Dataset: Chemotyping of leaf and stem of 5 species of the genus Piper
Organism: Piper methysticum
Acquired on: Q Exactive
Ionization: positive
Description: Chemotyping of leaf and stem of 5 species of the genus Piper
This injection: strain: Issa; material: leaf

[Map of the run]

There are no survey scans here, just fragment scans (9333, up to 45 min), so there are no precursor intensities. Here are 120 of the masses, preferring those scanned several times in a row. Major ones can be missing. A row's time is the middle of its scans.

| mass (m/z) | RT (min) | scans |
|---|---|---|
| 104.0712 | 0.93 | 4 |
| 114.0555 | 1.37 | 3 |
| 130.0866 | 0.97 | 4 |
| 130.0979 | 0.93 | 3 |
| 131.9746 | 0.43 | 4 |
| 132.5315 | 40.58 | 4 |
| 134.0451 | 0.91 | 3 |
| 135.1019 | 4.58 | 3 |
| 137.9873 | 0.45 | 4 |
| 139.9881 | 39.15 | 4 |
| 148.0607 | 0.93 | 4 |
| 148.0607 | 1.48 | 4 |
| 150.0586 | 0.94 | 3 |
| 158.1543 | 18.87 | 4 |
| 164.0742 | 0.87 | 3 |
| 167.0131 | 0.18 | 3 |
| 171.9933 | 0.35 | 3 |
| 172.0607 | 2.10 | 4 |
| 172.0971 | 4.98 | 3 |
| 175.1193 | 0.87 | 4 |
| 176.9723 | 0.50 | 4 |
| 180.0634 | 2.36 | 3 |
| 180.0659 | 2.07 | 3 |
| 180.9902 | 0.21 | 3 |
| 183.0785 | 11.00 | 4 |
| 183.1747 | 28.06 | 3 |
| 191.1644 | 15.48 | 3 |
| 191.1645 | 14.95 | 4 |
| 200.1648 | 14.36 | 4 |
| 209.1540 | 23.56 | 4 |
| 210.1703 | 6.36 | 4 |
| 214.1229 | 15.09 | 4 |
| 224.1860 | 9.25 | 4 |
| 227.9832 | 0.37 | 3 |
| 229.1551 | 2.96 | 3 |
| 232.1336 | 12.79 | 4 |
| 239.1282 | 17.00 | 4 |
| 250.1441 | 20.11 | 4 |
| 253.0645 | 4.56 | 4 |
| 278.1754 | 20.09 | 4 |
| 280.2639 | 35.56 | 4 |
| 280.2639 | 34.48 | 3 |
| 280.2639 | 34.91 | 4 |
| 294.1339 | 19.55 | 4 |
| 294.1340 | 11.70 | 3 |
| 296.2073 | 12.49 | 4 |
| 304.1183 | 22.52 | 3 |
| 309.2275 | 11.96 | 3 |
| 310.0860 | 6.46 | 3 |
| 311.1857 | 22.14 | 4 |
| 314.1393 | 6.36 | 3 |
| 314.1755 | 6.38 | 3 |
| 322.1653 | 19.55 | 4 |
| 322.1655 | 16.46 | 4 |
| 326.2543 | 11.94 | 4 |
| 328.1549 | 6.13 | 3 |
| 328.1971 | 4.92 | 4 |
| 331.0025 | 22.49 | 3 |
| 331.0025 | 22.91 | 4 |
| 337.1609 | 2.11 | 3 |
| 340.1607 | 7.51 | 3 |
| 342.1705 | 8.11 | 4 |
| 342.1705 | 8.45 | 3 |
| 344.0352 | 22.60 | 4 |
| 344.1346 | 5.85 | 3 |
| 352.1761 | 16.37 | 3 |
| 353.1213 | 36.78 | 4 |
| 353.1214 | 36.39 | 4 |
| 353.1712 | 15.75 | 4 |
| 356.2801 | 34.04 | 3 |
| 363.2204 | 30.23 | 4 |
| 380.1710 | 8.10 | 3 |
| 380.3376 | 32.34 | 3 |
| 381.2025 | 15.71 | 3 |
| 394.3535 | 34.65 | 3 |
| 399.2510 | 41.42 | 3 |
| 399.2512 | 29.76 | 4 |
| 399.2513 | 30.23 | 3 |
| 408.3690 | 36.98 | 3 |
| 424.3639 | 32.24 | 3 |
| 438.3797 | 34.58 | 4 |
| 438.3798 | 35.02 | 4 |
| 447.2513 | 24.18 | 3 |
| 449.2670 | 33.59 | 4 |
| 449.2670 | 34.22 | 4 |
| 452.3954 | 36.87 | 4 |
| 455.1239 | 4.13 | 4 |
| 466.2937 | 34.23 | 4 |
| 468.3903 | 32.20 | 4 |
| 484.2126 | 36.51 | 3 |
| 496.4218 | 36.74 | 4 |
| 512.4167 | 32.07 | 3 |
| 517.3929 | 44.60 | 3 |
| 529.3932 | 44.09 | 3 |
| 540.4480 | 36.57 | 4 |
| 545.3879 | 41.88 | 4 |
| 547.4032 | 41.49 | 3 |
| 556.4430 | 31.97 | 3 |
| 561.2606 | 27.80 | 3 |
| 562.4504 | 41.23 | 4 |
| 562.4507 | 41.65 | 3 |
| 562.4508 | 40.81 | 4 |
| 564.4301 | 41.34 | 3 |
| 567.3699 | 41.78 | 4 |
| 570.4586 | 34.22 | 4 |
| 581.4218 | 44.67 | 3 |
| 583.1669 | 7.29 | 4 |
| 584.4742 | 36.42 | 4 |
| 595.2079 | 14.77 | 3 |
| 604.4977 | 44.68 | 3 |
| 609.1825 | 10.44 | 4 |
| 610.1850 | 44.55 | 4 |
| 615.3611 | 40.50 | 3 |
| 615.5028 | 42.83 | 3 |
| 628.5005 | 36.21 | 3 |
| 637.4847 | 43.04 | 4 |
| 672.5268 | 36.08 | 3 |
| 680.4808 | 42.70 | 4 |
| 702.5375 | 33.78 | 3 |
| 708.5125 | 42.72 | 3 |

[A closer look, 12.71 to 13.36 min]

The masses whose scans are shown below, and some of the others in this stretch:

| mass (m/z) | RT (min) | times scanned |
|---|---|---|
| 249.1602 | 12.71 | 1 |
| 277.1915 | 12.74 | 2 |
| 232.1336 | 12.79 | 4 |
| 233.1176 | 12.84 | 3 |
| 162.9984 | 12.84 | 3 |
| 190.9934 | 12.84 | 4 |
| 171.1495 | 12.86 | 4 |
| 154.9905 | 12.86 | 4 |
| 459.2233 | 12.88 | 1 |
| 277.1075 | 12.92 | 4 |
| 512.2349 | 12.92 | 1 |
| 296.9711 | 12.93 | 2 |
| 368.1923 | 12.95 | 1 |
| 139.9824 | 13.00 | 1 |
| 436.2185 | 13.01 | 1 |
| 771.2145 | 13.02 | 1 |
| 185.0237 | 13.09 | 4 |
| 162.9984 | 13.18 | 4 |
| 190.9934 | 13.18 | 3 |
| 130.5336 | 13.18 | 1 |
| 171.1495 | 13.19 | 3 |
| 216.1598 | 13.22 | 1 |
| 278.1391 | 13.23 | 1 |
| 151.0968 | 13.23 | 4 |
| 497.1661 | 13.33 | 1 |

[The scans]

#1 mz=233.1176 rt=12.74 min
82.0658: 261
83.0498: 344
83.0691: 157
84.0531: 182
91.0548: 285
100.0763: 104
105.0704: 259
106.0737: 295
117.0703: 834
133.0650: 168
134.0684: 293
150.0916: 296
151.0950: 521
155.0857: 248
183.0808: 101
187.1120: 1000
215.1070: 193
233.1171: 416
[M+H]+ of C14H16O3; probably Dihydrokavain, COC1=CC(=O)OC(CCc2ccccc2)C1 or a near isomer. (p = 0.76).
Ranked candidates for C14H16O3 [M+H]+: Dihydrokavain, COC1=CC(=O)OC(CCc2ccccc2)C1 (0.45); other (0.55)
Peak formulas, by exact mass: m/z 83.0498 C5H7O+; m/z 91.0548 C7H7+; m/z 105.0704 C8H9+; m/z 117.0703 C9H9+; m/z 133.0650 C9H9O+; m/z 155.0857 C12H11+ loss of C2H6O3; m/z 183.0808 C13H11O+; m/z 187.1120 C13H15O+ loss of CH2O2; m/z 215.1070 C14H15O2+ loss of H2O; m/z 233.1171 C14H17O3+ (precursor)

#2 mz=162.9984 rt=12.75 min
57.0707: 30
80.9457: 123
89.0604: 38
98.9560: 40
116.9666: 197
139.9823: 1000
Reads as inorganic or metal-containing ion. (p = 0.80)

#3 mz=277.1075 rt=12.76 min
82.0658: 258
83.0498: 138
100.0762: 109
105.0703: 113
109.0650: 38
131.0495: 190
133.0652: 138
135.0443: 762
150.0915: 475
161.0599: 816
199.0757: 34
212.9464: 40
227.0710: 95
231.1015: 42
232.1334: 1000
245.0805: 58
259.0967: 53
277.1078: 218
Composition C15H17O5+; not identified further. (p = 1.00). Likely class: Kavalactones.
Peak formulas, by exact mass: m/z 83.0498 C5H7O+; m/z 105.0703 C8H9+; m/z 131.0495 C9H7O+; m/z 133.0652 C9H9O+; m/z 135.0443 C8H7O2+; m/z 161.0599 C10H9O2+; m/z 227.0710 C14H11O3+; m/z 231.1015 C14H15O3+ loss of CH2O2; m/z 245.0805 C14H13O4+ loss of CH4O; m/z 259.0967 C15H15O4+ loss of H2O; m/z 277.1078 C15H17O5+ (precursor)

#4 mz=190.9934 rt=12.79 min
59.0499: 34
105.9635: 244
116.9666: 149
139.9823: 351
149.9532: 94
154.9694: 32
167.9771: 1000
Reads as inorganic or metal-containing ion. (p = 0.80)

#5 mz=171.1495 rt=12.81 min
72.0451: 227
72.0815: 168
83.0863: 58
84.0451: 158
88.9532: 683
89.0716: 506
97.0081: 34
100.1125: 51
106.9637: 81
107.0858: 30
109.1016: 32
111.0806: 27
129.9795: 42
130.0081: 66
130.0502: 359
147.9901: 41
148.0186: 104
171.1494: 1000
Composition C9H19N2O+; not identified further.

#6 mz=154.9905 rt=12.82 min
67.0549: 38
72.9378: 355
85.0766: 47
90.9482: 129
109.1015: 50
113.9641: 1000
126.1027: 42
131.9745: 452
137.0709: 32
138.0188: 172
Reads as inorganic or metal-containing ion. (p = 0.80)

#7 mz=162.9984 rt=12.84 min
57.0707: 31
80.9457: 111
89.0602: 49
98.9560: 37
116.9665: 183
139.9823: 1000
Reads as inorganic or metal-containing ion. (p = 0.80)

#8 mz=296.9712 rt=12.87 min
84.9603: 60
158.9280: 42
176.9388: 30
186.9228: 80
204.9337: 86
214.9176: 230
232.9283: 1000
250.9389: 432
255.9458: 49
Reads as inorganic or metal-containing ion. (p = 0.80)

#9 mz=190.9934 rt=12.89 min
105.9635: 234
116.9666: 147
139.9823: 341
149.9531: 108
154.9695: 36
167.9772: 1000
Reads as inorganic or metal-containing ion. (p = 0.80)

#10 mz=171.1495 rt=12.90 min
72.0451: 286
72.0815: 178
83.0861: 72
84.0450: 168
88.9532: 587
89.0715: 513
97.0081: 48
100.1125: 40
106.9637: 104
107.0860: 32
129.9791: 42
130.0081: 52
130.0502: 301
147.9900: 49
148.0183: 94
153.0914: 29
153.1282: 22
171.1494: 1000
Composition C9H19N2O+; not identified further. (p = 0.95).
Peak formulas, by exact mass: m/z 72.0451 C3H6NO+ loss of C6H13N; m/z 72.0815 C4H10N+ loss of C5H9NO; m/z 83.0861 C6H11+ loss of C3H8N2O; m/z 84.0450 C4H6NO+ loss of C5H13N; m/z 89.0715 C3H9N2O+ loss of C6H10; m/z 100.1125 C6H14N+ loss of C3H5NO; m/z 107.0860 C8H11+; m/z 171.1494 C9H19N2O+ (precursor)

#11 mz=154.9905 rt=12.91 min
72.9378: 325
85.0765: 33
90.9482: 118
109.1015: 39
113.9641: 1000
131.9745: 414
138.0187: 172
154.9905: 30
Reads as inorganic or metal-containing ion. (p = 0.80)

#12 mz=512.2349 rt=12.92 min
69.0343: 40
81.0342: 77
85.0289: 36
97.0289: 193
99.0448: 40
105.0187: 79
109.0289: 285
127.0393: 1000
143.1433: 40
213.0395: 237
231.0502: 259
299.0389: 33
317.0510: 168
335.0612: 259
Likely formula C21H34O13 ([M+NH4]+, ion C21H38NO13+). (p = 0.95).
Peak formulas, by exact mass: m/z 69.0343 C4H5O+; m/z 81.0342 C5H5O+; m/z 97.0289 C5H5O2+; m/z 105.0187 C3H5O4+; m/z 109.0289 C6H5O2+; m/z 127.0393 C6H7O3+; m/z 143.1433 C9H19O+; m/z 213.0395 C9H9O6+; m/z 231.0502 C9H11O7+

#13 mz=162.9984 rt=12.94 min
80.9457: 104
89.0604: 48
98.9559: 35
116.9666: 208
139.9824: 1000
Reads as inorganic or metal-containing ion. (p = 0.80)

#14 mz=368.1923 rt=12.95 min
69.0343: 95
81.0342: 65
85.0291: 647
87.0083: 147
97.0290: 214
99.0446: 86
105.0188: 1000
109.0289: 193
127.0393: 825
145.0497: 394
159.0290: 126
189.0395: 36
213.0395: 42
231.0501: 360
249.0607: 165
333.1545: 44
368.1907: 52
Likely formula C15H26O9 ([M+NH4]+, ion C15H30NO9+). (p = 1.00). Likely class: Fatty Acyls.
Ranked candidates for C15H26O9 [M+NH4]+: CCCCCCOC1OC(COC(=O)CC(=O)O)C(O)C(O)C1O (in silico) (0.18); other (0.82)
Peak formulas, by exact mass: m/z 69.0343 C4H5O+; m/z 81.0342 C5H5O+; m/z 85.0291 C4H5O2+; m/z 87.0083 C3H3O3+; m/z 97.0290 C5H5O2+; m/z 99.0446 C5H7O2+; m/z 105.0188 C3H5O4+; m/z 109.0289 C6H5O2+; m/z 127.0393 C6H7O3+; m/z 145.0497 C6H9O4+; m/z 159.0290 C6H7O5+; m/z 333.1545 C15H25O8+ loss of H2O + NH3; m/z 368.1907 C15H30NO9+ (precursor)

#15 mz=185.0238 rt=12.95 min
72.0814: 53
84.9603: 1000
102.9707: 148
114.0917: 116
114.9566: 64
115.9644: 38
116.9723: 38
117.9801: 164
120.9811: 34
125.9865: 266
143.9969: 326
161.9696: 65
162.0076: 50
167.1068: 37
Reads as inorganic or metal-containing ion. (p = 0.80)

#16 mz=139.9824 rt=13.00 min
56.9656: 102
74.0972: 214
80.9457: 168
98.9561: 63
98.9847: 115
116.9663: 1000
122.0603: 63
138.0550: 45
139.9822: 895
Reads as inorganic or metal-containing ion. (p = 0.80)

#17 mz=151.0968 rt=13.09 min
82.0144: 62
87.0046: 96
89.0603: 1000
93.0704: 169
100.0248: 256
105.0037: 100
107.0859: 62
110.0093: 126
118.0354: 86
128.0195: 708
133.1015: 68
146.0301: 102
Likely Triethylene glycol, OCCOCCOCCO (C6H14O4, [M+H]+). Much of the strong signal is not assigned to this ion.

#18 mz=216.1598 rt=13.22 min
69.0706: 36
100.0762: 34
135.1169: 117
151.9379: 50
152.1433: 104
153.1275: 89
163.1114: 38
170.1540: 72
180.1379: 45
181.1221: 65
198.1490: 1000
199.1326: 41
Likely formula C11H21NO3 ([M+H]+, ion C11H22NO3+). (p = 0.98).
Ranked candidates for C11H21NO3 [M+H]+: 11-amino-11-oxoundecanoic acid, NC(=O)CCCCCCCCCC(=O)O (in silico) (0.19); 11-amino-2-oxoundecanoic acid, NCCCCCCCCCC(=O)C(=O)O (0.03); other (0.78)
Peak formulas, by exact mass: m/z 135.1169 C10H15+; m/z 152.1433 C10H18N+ loss of CH2O2 + H2O; m/z 153.1275 C10H17O+ loss of CH5NO2; m/z 170.1540 C10H20NO+ loss of CH2O2; m/z 180.1379 C11H18NO+ loss of 2 H2O; m/z 181.1221 C11H17O2+ loss of H2O + NH3; m/z 198.1490 C11H20NO2+ loss of H2O; m/z 199.1326 C11H19O3+ loss of NH3

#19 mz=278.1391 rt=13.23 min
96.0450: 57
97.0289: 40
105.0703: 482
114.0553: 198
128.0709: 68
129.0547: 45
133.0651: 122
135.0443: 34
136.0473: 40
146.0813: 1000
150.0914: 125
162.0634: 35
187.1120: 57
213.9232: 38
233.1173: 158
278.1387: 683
Likely formula C15H19NO4 ([M+H]+, ion C15H20NO4+). (p = 0.77).
Ranked candidates for C15H19NO4 [M+H]+: methyl 4-oxo-3-(3-phenylpropanoylamino)pentanoate, COC(=O)CC(NC(=O)CCc1ccccc1)C(C)=O (0.22); methyl 4-oxo-5-(3-phenylpropanoylamino)pentanoate, COC(=O)CCC(=O)CNC(=O)CCc1ccccc1 (0.04); 5-oxo-2-(3-phenylpropanoylamino)hexanoic acid, CC(=O)CCC(NC(=O)CCc1ccccc1)C(=O)O (0.04); other (0.70)
Peak formulas, by exact mass: m/z 96.0450 C5H6NO+; m/z 105.0703 C8H9+; m/z 114.0553 C5H8NO2+; m/z 128.0709 C6H10NO2+; m/z 129.0547 C6H9O3+; m/z 133.0651 C9H9O+; m/z 146.0813 C6H12NO3+; m/z 150.0914 C9H12NO+; m/z 187.1120 C13H15O+ loss of C2H5NO3; m/z 233.1173 C14H17O3+ loss of CH3NO; m/z 278.1387 C15H20NO4+ (precursor)

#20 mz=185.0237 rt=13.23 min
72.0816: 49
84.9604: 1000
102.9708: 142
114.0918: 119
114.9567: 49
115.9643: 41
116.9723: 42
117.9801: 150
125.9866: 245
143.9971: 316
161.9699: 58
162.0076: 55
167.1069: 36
Reads as inorganic or metal-containing ion. (p = 0.80)

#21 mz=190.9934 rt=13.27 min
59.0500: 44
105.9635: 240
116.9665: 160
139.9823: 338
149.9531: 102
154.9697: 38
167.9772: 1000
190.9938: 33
Reads as inorganic or metal-containing ion. (p = 0.80)

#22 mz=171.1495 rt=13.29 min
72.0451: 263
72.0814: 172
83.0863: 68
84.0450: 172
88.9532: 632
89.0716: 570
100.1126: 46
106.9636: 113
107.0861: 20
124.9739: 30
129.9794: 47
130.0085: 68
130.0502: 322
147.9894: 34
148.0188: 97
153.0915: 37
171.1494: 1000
Composition C9H19N2O+; not identified further. (p = 0.95).
Peak formulas, by exact mass: m/z 72.0451 C3H6NO+ loss of C6H13N; m/z 72.0814 C4H10N+ loss of C5H9NO; m/z 83.0863 C6H11+ loss of C3H8N2O; m/z 84.0450 C4H6NO+ loss of C5H13N; m/z 89.0716 C3H9N2O+ loss of C6H10; m/z 100.1126 C6H14N+ loss of C3H5NO; m/z 171.1494 C9H19N2O+ (precursor)

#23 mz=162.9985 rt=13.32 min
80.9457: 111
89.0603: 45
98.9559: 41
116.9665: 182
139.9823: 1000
Reads as inorganic or metal-containing ion. (p = 0.80)

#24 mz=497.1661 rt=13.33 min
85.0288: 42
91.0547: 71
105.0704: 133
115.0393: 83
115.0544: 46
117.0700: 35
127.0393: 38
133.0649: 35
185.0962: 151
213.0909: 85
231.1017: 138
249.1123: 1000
Composition C23H29O12+; not identified further. (p = 0.97).
Peak formulas, by exact mass: m/z 85.0288 C4H5O2+; m/z 91.0547 C7H7+; m/z 105.0704 C8H9+; m/z 115.0393 C5H7O3+; m/z 115.0544 C9H7+; m/z 185.0962 C13H13O+; m/z 213.0909 C14H13O2+; m/z 231.1017 C14H15O3+; m/z 249.1123 C14H17O4+

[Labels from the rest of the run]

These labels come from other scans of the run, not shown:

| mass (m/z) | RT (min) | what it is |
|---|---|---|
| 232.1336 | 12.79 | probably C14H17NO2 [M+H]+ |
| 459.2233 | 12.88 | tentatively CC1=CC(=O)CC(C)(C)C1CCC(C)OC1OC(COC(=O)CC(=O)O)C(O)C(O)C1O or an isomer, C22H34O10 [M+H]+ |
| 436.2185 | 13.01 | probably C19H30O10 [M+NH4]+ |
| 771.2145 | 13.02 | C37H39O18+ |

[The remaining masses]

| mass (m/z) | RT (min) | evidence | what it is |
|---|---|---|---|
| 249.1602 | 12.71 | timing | probably [M+NH4]+ of the molecule that gives 232.1336 (C14H17NO2) |
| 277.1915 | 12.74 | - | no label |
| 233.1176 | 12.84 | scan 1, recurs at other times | likely Dihydrokavain or an isomer, C14H16O3 [M+H]+ (perhaps background, or a peak's tail) |
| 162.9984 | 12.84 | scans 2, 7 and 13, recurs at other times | probably an inorganic or metal-containing ion (perhaps background, or a peak's tail) |
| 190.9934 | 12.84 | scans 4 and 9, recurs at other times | probably an inorganic or metal-containing ion (perhaps background, or a peak's tail) |
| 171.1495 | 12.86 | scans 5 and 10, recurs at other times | probably C9H19N2O+ (perhaps background, or a peak's tail) |
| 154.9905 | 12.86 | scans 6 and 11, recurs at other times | probably an inorganic or metal-containing ion (perhaps background, or a peak's tail) |
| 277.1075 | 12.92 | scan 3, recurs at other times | C15H17O5+ (perhaps background, or a peak's tail) |
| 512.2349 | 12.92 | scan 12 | probably C21H34O13 [M+NH4]+ |
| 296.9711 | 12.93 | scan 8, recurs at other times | probably an inorganic or metal-containing ion (perhaps background, or a peak's tail) |
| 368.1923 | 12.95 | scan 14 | probably C15H26O9 [M+NH4]+ |
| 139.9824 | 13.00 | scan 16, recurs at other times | probably an inorganic or metal-containing ion (perhaps background, or a peak's tail) |
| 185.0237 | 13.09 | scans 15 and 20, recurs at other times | probably an inorganic or metal-containing ion (perhaps background, or a peak's tail) |
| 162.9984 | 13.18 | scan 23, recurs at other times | probably an inorganic or metal-containing ion (perhaps background, or a peak's tail) |
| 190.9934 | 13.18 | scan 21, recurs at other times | probably an inorganic or metal-containing ion (perhaps background, or a peak's tail) |
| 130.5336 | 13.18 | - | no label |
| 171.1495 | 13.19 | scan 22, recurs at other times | C9H19N2O+ (perhaps background, or a peak's tail) |
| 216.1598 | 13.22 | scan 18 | probably C11H21NO3 [M+H]+ |
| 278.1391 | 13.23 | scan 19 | probably C15H19NO4 [M+H]+ |
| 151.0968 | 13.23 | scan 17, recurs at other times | likely Triethylene glycol, C6H14O4 [M+H]+ (the spectrum may be mixed), usually a lab contaminant (perhaps background, or a peak's tail) |
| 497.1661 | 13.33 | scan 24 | C23H29O12+ |

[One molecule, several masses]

- At 12.79 min, 2 masses probably come from one molecule, C14H17NO2: 232.1336 [M+H]+ and 249.1602 [M+NH4]+.